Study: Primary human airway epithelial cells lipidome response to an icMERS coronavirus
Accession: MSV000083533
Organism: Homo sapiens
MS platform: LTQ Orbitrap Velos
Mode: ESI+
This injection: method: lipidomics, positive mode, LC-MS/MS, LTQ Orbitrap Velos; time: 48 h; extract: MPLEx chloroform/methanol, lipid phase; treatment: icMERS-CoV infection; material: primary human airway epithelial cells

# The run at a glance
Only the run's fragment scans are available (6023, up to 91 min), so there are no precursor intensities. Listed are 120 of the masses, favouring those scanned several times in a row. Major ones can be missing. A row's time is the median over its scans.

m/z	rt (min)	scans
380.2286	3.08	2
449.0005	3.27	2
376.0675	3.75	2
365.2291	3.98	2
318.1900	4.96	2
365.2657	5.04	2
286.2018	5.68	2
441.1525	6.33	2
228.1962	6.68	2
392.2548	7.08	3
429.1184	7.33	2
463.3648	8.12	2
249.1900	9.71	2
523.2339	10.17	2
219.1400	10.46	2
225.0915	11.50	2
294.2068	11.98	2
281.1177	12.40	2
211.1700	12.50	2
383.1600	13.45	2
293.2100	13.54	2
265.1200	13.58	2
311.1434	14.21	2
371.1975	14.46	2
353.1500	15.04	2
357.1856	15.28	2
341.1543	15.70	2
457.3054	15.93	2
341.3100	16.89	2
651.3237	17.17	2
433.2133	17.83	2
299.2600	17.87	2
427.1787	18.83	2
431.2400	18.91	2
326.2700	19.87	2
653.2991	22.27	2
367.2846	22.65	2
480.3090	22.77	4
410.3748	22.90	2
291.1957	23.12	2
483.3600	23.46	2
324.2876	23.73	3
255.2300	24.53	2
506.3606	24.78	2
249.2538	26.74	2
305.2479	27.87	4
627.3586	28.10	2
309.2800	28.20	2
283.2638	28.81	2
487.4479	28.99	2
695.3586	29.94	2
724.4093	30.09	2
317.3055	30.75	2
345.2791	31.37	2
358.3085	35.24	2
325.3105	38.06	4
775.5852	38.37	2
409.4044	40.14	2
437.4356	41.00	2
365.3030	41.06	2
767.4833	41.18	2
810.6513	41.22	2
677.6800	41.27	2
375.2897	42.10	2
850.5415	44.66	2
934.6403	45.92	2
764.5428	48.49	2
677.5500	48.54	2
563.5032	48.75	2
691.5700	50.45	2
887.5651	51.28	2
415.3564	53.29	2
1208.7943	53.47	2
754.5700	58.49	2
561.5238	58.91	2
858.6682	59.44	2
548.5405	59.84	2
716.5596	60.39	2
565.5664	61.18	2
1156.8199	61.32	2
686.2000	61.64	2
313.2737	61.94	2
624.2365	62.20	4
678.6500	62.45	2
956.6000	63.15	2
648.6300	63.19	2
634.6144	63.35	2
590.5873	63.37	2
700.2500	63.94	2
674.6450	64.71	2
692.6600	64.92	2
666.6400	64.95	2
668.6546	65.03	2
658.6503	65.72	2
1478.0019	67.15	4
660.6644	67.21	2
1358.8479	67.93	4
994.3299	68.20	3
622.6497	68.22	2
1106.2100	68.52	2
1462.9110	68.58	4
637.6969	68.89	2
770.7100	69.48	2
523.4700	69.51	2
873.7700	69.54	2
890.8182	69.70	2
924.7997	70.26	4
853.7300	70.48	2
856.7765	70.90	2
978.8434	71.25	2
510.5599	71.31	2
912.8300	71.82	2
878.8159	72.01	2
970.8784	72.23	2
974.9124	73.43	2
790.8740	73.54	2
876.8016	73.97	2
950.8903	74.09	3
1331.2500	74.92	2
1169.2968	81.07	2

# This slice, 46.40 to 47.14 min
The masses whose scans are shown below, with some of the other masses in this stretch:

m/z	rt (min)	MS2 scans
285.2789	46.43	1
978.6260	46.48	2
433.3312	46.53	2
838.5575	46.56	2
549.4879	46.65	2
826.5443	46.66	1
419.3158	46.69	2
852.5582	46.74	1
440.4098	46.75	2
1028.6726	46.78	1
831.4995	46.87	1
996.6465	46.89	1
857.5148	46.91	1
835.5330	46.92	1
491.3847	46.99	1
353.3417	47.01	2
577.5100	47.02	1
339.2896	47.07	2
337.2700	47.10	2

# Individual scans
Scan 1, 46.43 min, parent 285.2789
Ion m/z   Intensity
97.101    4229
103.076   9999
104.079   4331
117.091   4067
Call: Likely formula C18H36O2 ([M+H]+, ion C18H37O2+). Confidence 0.89.
Peaks: 97.101 C7H13+ | 103.076 C5H11O2+ | 117.091 C6H13O2+
Structure candidates for C18H36O2 [M+H]+, most likely first: Methyl heptadecanoate, CCCCCCCCCCCCCCCCC(=O)OC 7% | ethyl hexadecanoate, CCCCCCCCCCCCCCCC(=O)OCC 5% | not listed 88%

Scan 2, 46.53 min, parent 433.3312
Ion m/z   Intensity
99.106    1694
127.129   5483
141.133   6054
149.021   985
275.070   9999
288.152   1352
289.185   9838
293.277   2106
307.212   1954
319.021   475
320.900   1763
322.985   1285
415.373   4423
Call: Best ion formula, uncertain: C27H45O4+. A better scan would help confirm this. Some main peaks are unassigned, so the spectrum may be mixed.

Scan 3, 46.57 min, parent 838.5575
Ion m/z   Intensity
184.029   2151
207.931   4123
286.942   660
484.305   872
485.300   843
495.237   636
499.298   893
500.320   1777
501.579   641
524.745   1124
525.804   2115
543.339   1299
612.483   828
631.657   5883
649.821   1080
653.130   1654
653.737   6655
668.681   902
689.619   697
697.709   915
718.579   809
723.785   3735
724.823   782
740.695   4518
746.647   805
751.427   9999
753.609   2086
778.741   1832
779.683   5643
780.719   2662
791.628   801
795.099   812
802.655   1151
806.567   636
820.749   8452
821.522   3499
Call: Best ion formula, uncertain: C46H81NO10P+. A better scan would help confirm this. Some main peaks are unassigned, so the spectrum may be mixed.

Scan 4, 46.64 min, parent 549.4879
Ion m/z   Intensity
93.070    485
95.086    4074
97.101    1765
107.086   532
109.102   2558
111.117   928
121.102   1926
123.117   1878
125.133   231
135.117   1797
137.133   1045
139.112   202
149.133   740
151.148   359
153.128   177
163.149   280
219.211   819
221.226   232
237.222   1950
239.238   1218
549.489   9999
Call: Likely formula C35H66O5 ([M+H-H2O]+, ion C35H65O4+). Confidence 0.92. Likely class: Glycerolipids.
Peaks: 93.070 C7H9+ | 95.086 C7H11+ | 97.101 C7H13+ | 107.086 C8H11+ | 109.102 C8H13+ | 111.117 C8H15+ | 121.102 C9H13+ | 123.117 C9H15+ | 125.133 C9H17+ | 135.117 C10H15+ | 137.133 C10H17+ | 139.112 C9H15O+ | 149.133 C11H17+ | 151.148 C11H19+ | 153.128 C10H17O+ | 163.149 C12H19+ | 219.211 C16H27+ | 221.226 C16H29+ | 237.222 C16H29O+ | 239.238 C16H31O+ | 549.489 C35H65O4+ (precursor)

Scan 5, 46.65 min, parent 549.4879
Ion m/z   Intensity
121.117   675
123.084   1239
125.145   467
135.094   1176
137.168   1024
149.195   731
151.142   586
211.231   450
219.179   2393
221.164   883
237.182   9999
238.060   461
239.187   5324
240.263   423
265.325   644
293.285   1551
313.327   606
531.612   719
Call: Composition C35H65O4+; not identified further. A better scan would help confirm this.

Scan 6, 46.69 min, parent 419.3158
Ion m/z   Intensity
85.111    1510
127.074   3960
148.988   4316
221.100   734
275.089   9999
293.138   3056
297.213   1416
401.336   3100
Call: Composition C26H43O4+; not identified further. A better scan would help confirm this. Some main peaks are unassigned, so the spectrum may be mixed.

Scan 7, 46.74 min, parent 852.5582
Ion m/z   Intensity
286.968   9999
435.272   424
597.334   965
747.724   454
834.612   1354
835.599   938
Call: Best ion formula, uncertain: C43H83NO13P+. Another ion of the same compound would help confirm this.

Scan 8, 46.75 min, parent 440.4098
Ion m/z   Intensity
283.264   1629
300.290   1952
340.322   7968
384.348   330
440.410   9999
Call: Likely formula C27H53NO3 ([M+H]+, ion C27H54NO3+). Confidence 0.94.
Peaks: 283.264 C18H35O2+ | 300.290 C18H38NO2+ | 340.322 C21H42NO2+ | 384.348 C23H46NO3+ (loss of C4H8) | 440.410 C27H54NO3+ (precursor)
Structure candidates for C27H53NO3 [M+H]+, most likely first: CCCCCCCCCCCCCCCC(=O)OCCN1C(C)(C)CC(O)CC1(C)C (in silico) 20% | not listed 80%

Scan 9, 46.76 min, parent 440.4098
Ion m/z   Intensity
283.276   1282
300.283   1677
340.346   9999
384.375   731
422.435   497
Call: Composition C27H54NO3+; not identified further. A better scan would help confirm this. Some main peaks are unassigned, so the spectrum may be mixed.

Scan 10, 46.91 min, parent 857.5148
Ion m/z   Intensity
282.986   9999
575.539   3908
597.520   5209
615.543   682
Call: Best ion formula, uncertain: C43H79NaO13P+. A better scan would help confirm this. Confidence 0.69.

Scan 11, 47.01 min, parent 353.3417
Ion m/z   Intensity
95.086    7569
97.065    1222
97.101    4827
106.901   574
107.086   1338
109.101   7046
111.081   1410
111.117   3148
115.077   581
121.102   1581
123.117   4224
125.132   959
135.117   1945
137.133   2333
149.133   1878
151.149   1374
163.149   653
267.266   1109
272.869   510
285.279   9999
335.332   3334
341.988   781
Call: Likely formula C23H44O2 ([M+H]+, ion C23H45O2+). Confidence 0.82.
Peaks: 95.086 C7H11+ | 97.065 C6H9O+ | 97.101 C7H13+ | 107.086 C8H11+ | 109.101 C8H13+ | 111.081 C7H11O+ | 111.117 C8H15+ | 121.102 C9H13+ | 123.117 C9H15+ | 125.132 C9H17+ | 135.117 C10H15+ | 137.133 C10H17+ | 149.133 C11H17+ | 151.149 C11H19+ | 163.149 C12H19+ | 285.279 C18H37O2+ (loss of C5H8) | 335.332 C23H43O+ (loss of H2O)

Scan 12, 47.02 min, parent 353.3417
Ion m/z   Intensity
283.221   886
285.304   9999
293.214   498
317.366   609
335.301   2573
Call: Composition C23H45O2+; not identified further. A better scan would help confirm this. Some main peaks are unassigned, so the spectrum may be mixed.

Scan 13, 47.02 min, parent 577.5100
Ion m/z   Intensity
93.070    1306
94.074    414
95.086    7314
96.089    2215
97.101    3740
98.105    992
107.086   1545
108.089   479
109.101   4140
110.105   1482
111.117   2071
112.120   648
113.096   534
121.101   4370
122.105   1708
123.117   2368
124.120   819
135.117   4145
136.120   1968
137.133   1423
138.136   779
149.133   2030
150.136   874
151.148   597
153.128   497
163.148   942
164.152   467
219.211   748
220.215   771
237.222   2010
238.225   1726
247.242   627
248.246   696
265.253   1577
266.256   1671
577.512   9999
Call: By mass alone: 163.148 C12H19+, 153.128 C10H17O+, 151.148 C11H19+, 149.133 C11H17+, 137.133 C10H17+, 135.117 C10H15+, 123.117 C9H15+, 121.101 C9H13+, 111.117 C8H15+, 109.101 C8H13+, 107.086 C8H11+, 97.101 C7H13+, 95.086 C7H11+, 93.070 C7H9+.

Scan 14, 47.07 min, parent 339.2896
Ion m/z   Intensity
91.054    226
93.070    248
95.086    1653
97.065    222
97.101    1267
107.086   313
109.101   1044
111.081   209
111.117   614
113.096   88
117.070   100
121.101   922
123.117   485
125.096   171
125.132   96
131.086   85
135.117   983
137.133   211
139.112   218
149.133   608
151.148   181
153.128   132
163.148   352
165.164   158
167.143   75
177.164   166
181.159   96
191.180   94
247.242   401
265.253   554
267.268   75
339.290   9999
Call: Likely formula C21H40O4 ([M+H-H2O]+, ion C21H39O3+). Confidence 0.84.
Peaks: 91.054 C7H7+ | 93.070 C7H9+ | 95.086 C7H11+ | 97.065 C6H9O+ | 97.101 C7H13+ | 107.086 C8H11+ | 109.101 C8H13+ | 111.081 C7H11O+ | 111.117 C8H15+ | 113.096 C7H13O+ | 117.070 C9H9+ | 121.101 C9H13+ | 123.117 C9H15+ | 125.096 C8H13O+ | 125.132 C9H17+ | 131.086 C10H11+ | 135.117 C10H15+ | 137.133 C10H17+ | 139.112 C9H15O+ | 149.133 C11H17+ | 151.148 C11H19+ | 153.128 C10H17O+ | 163.148 C12H19+ | 165.164 C12H21+ | 167.143 C11H19O+ | 177.164 C13H21+ | 181.159 C12H21O+ | 191.180 C14H23+ | 247.242 C18H31+ (loss of C3H8O3) | 265.253 C18H33O+ (loss of C3H6O2) | 267.268 C18H35O+ (loss of C3H4O2) | 339.290 C21H39O3+ (precursor)

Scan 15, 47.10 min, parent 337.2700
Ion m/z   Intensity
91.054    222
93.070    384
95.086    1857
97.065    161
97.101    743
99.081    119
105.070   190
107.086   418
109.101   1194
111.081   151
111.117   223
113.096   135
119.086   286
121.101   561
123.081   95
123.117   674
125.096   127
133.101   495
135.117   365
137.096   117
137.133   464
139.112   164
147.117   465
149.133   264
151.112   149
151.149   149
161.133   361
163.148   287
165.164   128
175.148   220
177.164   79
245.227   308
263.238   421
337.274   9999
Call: By mass alone: 137.133 C10H17+, 135.117 C10H15+, 133.101 C10H13+, 125.096 C8H13O+, 123.117 C9H15+, 123.081 C8H11O+, 121.101 C9H13+, 119.086 C9H11+, 111.117 C8H15+, 109.101 C8H13+, 107.086 C8H11+, 105.070 C8H9+, 97.101 C7H13+, 97.065 C6H9O+, 95.086 C7H11+, 93.070 C7H9+, 91.054 C7H7+.

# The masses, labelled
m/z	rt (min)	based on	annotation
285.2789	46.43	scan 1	probably C18H36O2 [M+H]+
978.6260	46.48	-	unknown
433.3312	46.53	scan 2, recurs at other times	tentatively C27H45O4+ (the spectrum may be mixed) (perhaps background, or a peak's tail)
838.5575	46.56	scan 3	tentatively C46H81NO10P+ (the spectrum may be mixed)
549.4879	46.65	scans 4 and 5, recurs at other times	probably C35H66O5 [M+H-H2O]+ (perhaps background, or a peak's tail)
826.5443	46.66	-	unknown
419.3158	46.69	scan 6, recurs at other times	probably C26H43O4+ (the spectrum may be mixed) (perhaps background, or a peak's tail)
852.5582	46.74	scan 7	tentatively C43H83NO13P+
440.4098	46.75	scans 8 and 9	probably C27H53NO3 [M+H]+
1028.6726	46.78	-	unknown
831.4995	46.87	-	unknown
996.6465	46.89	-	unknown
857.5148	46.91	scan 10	tentatively C43H79NaO13P+
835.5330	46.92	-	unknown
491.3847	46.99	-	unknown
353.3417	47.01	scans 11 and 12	probably C23H44O2 [M+H]+
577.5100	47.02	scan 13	unknown
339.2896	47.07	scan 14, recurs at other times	probably C21H40O4 [M+H-H2O]+ (perhaps background, or a peak's tail)
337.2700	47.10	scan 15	unknown